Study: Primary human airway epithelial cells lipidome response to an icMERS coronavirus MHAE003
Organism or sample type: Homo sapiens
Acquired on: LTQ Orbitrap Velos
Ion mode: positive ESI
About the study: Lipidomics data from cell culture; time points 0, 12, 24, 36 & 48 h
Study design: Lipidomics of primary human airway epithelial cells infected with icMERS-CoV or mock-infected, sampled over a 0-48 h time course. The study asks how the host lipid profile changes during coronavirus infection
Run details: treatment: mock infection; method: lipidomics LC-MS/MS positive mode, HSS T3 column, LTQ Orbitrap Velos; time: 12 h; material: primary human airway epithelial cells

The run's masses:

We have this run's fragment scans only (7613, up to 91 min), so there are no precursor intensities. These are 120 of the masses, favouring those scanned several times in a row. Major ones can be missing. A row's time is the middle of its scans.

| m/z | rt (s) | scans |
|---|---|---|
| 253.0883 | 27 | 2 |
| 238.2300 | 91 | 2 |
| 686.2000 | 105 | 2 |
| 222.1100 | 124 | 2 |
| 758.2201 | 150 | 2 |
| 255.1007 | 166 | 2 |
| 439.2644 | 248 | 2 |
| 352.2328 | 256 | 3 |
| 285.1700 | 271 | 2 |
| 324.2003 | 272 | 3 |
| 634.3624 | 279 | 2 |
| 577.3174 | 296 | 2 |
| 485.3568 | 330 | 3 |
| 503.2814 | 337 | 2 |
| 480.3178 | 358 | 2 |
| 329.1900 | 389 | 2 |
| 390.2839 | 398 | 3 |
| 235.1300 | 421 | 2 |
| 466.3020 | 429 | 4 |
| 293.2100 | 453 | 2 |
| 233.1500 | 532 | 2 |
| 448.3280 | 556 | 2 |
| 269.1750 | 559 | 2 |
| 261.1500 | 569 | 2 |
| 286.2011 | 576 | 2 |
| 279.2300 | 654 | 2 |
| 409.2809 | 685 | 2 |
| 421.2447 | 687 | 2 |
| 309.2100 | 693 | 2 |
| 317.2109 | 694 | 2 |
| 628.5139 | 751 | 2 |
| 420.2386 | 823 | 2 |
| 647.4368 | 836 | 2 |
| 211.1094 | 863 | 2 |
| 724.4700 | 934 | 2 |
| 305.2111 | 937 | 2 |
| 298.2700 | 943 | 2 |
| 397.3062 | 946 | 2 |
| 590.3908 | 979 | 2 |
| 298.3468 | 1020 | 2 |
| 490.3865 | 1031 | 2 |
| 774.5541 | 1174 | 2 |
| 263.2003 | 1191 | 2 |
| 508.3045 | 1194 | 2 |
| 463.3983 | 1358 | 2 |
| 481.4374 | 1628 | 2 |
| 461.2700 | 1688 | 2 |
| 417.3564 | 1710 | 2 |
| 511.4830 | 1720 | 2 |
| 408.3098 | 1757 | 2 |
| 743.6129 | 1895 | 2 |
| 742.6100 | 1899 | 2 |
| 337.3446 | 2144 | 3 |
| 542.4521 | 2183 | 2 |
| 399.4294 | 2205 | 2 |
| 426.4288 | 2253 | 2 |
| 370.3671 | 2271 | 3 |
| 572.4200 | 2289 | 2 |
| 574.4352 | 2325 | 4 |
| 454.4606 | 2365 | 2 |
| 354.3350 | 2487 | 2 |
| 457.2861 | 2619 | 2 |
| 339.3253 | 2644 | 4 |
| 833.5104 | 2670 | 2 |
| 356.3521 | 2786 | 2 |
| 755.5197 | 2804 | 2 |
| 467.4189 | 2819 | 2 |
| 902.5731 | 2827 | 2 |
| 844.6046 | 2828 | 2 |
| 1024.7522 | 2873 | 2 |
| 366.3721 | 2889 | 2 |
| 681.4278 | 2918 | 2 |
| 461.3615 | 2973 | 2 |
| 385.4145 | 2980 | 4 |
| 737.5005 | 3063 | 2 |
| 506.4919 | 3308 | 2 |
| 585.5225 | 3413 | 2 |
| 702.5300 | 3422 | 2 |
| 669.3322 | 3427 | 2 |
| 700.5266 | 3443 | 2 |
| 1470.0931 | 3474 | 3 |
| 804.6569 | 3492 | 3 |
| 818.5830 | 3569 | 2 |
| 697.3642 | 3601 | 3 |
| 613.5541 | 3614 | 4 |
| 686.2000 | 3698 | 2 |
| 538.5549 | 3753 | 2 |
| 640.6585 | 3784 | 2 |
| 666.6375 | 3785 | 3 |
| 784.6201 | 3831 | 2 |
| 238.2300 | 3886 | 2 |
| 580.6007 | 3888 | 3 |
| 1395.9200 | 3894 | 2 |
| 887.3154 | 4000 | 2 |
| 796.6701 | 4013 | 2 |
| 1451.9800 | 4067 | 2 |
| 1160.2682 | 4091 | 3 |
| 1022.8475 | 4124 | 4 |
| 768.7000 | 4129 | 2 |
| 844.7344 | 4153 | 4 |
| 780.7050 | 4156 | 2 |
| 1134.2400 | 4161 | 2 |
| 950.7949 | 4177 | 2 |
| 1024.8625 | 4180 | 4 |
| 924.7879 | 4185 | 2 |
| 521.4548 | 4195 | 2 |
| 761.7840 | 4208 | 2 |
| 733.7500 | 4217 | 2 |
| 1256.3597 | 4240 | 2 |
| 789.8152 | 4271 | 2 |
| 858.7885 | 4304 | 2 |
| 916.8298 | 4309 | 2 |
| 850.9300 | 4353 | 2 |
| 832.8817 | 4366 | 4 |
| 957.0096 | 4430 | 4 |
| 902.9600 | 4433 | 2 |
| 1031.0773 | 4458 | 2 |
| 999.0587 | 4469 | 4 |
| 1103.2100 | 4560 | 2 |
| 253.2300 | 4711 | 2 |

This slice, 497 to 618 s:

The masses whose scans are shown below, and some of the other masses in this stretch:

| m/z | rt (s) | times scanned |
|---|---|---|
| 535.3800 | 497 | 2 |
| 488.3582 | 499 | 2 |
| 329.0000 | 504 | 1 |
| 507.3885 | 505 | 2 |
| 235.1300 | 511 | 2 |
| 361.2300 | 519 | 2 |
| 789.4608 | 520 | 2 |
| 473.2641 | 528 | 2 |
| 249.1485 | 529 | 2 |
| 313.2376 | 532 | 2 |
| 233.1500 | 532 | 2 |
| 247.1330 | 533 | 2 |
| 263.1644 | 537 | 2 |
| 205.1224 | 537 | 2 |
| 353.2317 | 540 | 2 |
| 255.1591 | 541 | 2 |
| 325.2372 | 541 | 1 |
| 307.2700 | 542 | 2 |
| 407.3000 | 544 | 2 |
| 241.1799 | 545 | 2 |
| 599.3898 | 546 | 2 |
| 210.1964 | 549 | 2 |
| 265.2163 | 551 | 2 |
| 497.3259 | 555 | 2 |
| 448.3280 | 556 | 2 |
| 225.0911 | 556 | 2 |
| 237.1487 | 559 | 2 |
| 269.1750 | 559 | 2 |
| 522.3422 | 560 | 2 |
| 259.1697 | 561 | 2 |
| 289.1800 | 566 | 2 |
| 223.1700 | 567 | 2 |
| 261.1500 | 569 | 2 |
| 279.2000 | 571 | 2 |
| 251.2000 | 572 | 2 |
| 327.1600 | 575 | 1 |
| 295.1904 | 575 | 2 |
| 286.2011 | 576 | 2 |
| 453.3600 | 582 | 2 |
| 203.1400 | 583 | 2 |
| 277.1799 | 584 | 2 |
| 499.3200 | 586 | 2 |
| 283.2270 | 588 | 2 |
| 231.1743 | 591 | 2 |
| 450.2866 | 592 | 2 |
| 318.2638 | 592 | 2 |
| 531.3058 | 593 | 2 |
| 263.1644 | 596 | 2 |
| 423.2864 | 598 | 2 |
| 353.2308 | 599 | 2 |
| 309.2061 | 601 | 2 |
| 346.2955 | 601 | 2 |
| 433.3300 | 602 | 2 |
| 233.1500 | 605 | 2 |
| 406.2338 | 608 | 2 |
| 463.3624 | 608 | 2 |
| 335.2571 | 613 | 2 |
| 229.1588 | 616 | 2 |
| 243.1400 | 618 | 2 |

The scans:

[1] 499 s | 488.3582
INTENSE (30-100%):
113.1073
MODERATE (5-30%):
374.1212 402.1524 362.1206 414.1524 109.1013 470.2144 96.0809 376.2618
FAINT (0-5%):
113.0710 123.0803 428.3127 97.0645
Fragments with one fitting formula: 113.1073 C6H13N2+, 109.1013 C8H13+, 96.0809 C6H10N+. Formula: undetermined. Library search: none.

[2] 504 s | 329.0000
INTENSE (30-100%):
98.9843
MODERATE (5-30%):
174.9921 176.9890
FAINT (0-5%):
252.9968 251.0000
Ion C10H14KN2O4S2+, likely [M+K]+ of C10H14N2O4S2; structure open. (p = 1.00). Likely class: Benzene and substituted derivatives.
Fragment ions:
- 98.9843: C2H4KO2+
- 174.9921: C5H5NO4S+•
- 176.9890: C6H6KN2S+

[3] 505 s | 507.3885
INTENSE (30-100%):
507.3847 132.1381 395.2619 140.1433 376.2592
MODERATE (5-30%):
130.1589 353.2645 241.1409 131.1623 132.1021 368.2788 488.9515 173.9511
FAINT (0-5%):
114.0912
Fragments with one fitting formula: 140.1433 C9H18N+, 132.1381 C7H18NO+, 130.1589 C8H20N+. Formula: undetermined. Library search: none.

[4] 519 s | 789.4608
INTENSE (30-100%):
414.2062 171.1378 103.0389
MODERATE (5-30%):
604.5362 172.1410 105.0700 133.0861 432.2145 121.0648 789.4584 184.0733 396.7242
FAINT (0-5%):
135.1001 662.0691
Fragments with one fitting formula: 105.0700 C8H9+, 103.0389 C4H7O3+. Formula: undetermined. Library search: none.

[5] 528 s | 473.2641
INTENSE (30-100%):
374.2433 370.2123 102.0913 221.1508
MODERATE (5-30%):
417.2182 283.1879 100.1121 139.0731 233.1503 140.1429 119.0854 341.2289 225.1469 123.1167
Fragments with one fitting formula: 140.1429 C9H18N+, 123.1167 C9H15+, 119.0854 C9H11+, 100.1121 C6H14N+. Formula: undetermined. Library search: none.

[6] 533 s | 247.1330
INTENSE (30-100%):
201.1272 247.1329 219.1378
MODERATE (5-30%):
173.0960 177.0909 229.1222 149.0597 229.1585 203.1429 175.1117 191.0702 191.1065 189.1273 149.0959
Ion C15H19O3+, likely [M+H]+ of C15H18O3; structure open. (p = 0.75).
Fragment ions:
- 149.0597: C9H9O2+ (loss of C6H10O)
- 149.0959: C10H13O+ (loss of C5H6O2)
- 173.0960: C12H13O+ (loss of C3H6O2)
- 175.1117: C12H15O+ (loss of C3H4O2)
- 177.0909: C11H13O2+ (loss of C4H6O)
- 189.1273: C13H17O+ (loss of C2H2O2)
- 191.0702: C11H11O3+ (loss of C4H8)
- 191.1065: C12H15O2+ (loss of C3H4O)
- 201.1272: C14H17O+ (loss of CH2O2)
- 203.1429: C14H19O+ (loss of CO2)
- 219.1378: C14H19O2+ (loss of CO)
- 229.1222: C15H17O2+ (loss of H2O)
- 247.1329: precursor

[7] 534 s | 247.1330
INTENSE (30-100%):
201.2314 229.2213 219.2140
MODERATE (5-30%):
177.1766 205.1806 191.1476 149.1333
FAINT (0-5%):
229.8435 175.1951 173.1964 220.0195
Composition C15H19O3+; not identified further. This scan alone may not settle the call. Some main peaks are unassigned, so the spectrum may be mixed.

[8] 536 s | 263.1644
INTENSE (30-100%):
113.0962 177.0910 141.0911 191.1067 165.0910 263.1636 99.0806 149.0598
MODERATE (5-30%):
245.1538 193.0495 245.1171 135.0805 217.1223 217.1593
Ion C16H23O3+, likely [M+H]+ of C16H22O3; structure open. (p = 0.95).
Fragment ions:
- 99.0806: C6H11O+
- 113.0962: C7H13O+
- 135.0805: C9H11O+
- 141.0911: C8H13O2+
- 149.0598: C9H9O2+
- 165.0910: C10H13O2+ (loss of C6H10O)
- 177.0910: C11H13O2+ (loss of C5H10O)
- 191.1067: C12H15O2+ (loss of C4H8O)
- 217.1223: C14H17O2+ (loss of C2H6O)
- 217.1593: C15H21O+ (loss of CH2O2)
- 245.1538: C16H21O2+ (loss of H2O)
- 263.1636: precursor

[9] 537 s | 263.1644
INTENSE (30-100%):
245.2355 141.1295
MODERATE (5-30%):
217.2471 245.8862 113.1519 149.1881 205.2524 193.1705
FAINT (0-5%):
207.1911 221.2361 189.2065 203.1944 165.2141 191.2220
Composition C16H23O3+; not identified further. This scan alone may not settle the call. Some main peaks are unassigned, so the spectrum may be mixed.

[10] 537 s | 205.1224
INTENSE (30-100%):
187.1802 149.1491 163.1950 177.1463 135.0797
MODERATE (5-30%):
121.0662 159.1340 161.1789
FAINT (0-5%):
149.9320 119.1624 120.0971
Composition C13H17O2+; not identified further. This scan alone may not settle the call. Some main peaks are unassigned, so the spectrum may be mixed.

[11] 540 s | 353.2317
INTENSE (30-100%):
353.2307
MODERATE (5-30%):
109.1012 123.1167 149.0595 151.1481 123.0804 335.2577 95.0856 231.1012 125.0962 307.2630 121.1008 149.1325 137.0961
Composition C20H33O5+; not identified further. (p = 0.97).
Fragment ions:
- 95.0856: C7H11+
- 109.1012: C8H13+
- 121.1008: C9H13+
- 123.0804: C8H11O+
- 123.1167: C9H15+
- 125.0962: C8H13O+
- 137.0961: C9H13O+
- 149.0595: C9H9O2+
- 149.1325: C11H17+
- 151.1481: C11H19+
- 353.2307: precursor

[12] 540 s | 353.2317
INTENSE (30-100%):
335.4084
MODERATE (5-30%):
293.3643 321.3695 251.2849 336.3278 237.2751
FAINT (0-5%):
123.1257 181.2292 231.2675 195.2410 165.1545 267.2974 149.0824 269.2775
Composition C20H33O5+; not identified further. This scan alone may not settle the call. Some main peaks are unassigned, so the spectrum may be mixed.

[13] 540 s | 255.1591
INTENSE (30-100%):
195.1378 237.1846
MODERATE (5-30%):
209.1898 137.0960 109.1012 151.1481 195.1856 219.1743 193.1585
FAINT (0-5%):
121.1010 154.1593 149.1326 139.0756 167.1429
Ion C14H23O4+, likely [M+H]+ of C14H22O4; structure open. This scan alone may not settle the call. (p = 0.83).
Fragment ions:
- 109.1012: C8H13+
- 121.1010: C9H13+
- 137.0960: C9H13O+
- 139.0756: C8H11O2+
- 149.1326: C11H17+
- 151.1481: C11H19+
- 167.1429: C11H19O+ (loss of C3H4O3)
- 193.1585: C13H21O+ (loss of CH2O3)
- 195.1378: C12H19O2+ (loss of C2H4O2)

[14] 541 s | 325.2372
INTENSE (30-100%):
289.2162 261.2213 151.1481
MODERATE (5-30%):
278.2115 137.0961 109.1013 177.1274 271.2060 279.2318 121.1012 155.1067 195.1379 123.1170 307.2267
Ion C19H33O4+, likely [M+H]+ of C19H32O4; structure open. (p = 0.92).
Fragment ions:
- 109.1013: C8H13+
- 121.1012: C9H13+
- 123.1170: C9H15+
- 137.0961: C9H13O+
- 151.1481: C11H19+
- 155.1067: C9H15O2+
- 177.1274: C12H17O+
- 195.1379: C12H19O2+
- 261.2213: C18H29O+ (loss of CH2O2 + H2O)
- 271.2060: C19H27O+ (loss of 3 H2O)
- 279.2318: C18H31O2+ (loss of CH2O2)
- 289.2162: C19H29O2+ (loss of 2 H2O)
- 307.2267: C19H31O3+ (loss of H2O)

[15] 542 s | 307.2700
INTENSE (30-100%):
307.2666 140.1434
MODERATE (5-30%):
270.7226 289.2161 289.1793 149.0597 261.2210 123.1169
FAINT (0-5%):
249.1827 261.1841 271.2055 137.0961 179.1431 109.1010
Fragments with one fitting formula: 140.1434 C9H18N+. Formula: undetermined. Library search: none.

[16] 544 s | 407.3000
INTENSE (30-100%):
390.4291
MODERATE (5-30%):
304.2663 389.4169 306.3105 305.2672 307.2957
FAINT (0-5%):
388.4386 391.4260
Ion formula probably C22H39N4O3+. This scan alone may not settle the call. Some main peaks are unassigned, so the spectrum may be mixed.

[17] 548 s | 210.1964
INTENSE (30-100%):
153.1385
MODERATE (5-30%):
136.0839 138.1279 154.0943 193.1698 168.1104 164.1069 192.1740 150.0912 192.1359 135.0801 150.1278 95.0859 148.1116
Ion formula probably C12H24N3+. (p = 0.68).
Fragment ions:
- 95.0859: C7H11+
- 138.1279: C9H16N+ (loss of C3H8N2)
- 150.1278: C10H16N+ (loss of C2H8N2)
- 153.1385: C9H17N2+ (loss of C3H7N)
- 193.1698: C12H21N2+ (loss of NH3)

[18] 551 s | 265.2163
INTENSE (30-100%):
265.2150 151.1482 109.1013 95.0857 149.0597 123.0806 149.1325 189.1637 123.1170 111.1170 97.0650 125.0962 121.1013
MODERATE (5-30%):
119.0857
Composition C17H29O2+; not identified further. (p = 1.00).
Fragment ions:
- 95.0857: C7H11+
- 97.0650: C6H9O+
- 109.1013: C8H13+
- 111.1170: C8H15+
- 119.0857: C9H11+
- 121.1013: C9H13+
- 123.0806: C8H11O+
- 123.1170: C9H15+
- 125.0962: C8H13O+
- 149.1325: C11H17+
- 151.1482: C11H19+
- 189.1637: C14H21+ (loss of C3H8O2)
- 265.2150: precursor

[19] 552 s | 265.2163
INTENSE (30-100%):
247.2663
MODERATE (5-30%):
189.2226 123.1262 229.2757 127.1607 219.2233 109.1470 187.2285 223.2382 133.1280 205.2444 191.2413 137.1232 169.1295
Composition C17H29O2+; not identified further. This scan alone may not settle the call. Some main peaks are unassigned, so the spectrum may be mixed.

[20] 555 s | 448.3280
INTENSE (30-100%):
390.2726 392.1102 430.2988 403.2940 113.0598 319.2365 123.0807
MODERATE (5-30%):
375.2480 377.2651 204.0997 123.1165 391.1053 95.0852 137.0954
Fragments with one fitting formula: 123.1165 C9H15+, 95.0852 C7H11+. Formula: undetermined. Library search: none.

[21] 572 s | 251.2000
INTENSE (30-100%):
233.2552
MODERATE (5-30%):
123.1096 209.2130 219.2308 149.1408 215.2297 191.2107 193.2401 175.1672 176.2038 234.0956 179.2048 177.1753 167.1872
Ion formula probably C16H27O2+. This scan alone may not settle the call. Some main peaks are unassigned, so the spectrum may be mixed.

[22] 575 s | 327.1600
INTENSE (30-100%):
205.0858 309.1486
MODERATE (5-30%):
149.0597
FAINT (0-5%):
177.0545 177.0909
Ion C20H23O4+, likely [M+H]+ of C20H22O4; structure open. (p = 0.99). Likely class: Organooxygen compounds.
Fragment ions:
- 149.0597: C9H9O2+
- 177.0545: C10H9O3+
- 205.0858: C12H13O3+
- 309.1486: C20H21O3+ (loss of H2O)
Possible structures for C20H22O4 [M+H]+ (probability):
- CCOc1ccc(C(=O)CCC(=O)c2ccc(OCC)cc2)cc1 (in silico): 21%
- none of these: 79%

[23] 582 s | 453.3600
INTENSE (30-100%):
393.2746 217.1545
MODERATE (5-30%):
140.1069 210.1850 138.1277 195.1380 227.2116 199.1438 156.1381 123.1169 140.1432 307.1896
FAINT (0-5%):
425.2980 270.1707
Fragments with one fitting formula: 140.1432 C9H18N+, 138.1277 C9H16N+, 123.1169 C9H15+. Formula: undetermined. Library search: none.

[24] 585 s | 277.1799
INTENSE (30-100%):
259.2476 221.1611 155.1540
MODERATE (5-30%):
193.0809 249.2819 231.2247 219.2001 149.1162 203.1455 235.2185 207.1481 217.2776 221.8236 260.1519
Composition C17H25O3+; not identified further. This scan alone may not settle the call. Some main peaks are unassigned, so the spectrum may be mixed.

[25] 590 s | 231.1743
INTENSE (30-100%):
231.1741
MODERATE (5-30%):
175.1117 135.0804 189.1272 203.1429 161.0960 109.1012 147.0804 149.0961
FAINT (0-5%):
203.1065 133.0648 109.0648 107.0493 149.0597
Composition C16H23O+; not identified further. (p = 0.99).
Fragment ions:
- 107.0493: C7H7O+
- 109.0648: C7H9O+
- 109.1012: C8H13+
- 133.0648: C9H9O+ (loss of C7H14)
- 135.0804: C9H11O+ (loss of C7H12)
- 147.0804: C10H11O+ (loss of C6H12)
- 149.0961: C10H13O+ (loss of C6H10)
- 161.0960: C11H13O+ (loss of C5H10)
- 175.1117: C12H15O+ (loss of C4H8)
- 189.1272: C13H17O+ (loss of C3H6)
- 203.1429: C14H19O+ (loss of C2H4)
- 231.1741: precursor

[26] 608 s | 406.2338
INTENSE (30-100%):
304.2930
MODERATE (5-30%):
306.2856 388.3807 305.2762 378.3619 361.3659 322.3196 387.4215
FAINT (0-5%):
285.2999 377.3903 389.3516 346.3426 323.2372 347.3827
Composition C21H32N3O5+; not identified further. This scan alone may not settle the call. Some main peaks are unassigned, so the spectrum may be mixed.

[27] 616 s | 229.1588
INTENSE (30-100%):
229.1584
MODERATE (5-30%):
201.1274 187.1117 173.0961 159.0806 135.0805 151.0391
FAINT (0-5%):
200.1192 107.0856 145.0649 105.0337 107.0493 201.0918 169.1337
Composition C16H21O+; not identified further. (p = 0.99).
Fragment ions:
- 105.0337: C7H5O+
- 107.0493: C7H7O+
- 107.0856: C8H11+
- 135.0805: C9H11O+ (loss of C7H10)
- 145.0649: C10H9O+ (loss of C6H12)
- 159.0806: C11H11O+ (loss of C5H10)
- 173.0961: C12H13O+ (loss of C4H8)
- 187.1117: C13H15O+ (loss of C3H6)
- 200.1192: C14H16O+•
- 201.1274: C14H17O+ (loss of C2H4)
- 229.1584: precursor

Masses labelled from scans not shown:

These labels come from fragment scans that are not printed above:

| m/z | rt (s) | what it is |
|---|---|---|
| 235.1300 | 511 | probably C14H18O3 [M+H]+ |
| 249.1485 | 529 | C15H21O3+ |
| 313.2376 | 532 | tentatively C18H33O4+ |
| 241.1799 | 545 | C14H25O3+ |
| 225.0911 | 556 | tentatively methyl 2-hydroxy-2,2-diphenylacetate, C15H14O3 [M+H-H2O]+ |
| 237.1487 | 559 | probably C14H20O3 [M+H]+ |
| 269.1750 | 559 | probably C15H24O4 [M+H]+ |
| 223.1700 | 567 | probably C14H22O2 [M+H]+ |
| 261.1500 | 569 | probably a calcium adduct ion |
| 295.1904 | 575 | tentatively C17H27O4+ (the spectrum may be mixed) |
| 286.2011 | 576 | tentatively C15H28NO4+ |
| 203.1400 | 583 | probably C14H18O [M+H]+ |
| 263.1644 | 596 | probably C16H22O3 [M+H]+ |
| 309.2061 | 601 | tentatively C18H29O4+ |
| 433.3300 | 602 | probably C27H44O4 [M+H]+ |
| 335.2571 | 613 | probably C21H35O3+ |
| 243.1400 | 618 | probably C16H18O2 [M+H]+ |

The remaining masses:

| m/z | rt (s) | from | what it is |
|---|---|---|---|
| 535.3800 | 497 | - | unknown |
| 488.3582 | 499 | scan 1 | unknown |
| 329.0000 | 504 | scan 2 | probably C10H14N2O4S2 [M+K]+ |
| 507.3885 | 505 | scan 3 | unknown |
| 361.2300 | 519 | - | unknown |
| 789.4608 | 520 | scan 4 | unknown |
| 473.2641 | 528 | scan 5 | unknown |
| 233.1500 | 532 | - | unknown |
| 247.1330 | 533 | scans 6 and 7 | probably C15H18O3 [M+H]+ |
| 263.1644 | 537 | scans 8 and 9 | probably C16H22O3 [M+H]+ |
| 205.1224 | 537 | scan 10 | probably C13H17O2+ (the spectrum may be mixed) |
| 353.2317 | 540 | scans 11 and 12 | C20H33O5+ |
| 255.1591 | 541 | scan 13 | probably C14H22O4 [M+H]+ |
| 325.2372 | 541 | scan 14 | probably C19H32O4 [M+H]+ |
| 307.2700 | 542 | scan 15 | unknown |
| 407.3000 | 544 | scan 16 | tentatively C22H39N4O3+ (the spectrum may be mixed) |
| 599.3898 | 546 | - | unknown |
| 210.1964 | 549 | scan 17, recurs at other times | tentatively C12H24N3+ (perhaps background, or a peak's tail) |
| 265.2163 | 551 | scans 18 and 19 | C17H29O2+ |
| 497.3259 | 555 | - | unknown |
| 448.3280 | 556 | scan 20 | unknown |
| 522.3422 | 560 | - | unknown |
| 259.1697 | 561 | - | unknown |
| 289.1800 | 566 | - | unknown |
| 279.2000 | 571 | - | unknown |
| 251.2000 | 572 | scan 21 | tentatively C16H27O2+ (the spectrum may be mixed) |
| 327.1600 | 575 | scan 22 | probably C20H22O4 [M+H]+ |
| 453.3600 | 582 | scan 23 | unknown |
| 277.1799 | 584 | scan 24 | probably C17H25O3+ (the spectrum may be mixed) |
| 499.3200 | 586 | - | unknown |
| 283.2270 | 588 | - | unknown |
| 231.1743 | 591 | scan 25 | C16H23O+ |
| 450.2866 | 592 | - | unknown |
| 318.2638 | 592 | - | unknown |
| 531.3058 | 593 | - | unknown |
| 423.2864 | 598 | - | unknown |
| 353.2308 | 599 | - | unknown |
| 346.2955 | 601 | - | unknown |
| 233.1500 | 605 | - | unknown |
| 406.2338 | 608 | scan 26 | probably C21H32N3O5+ (the spectrum may be mixed) |
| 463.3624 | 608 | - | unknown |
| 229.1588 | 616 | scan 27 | C16H21O+ |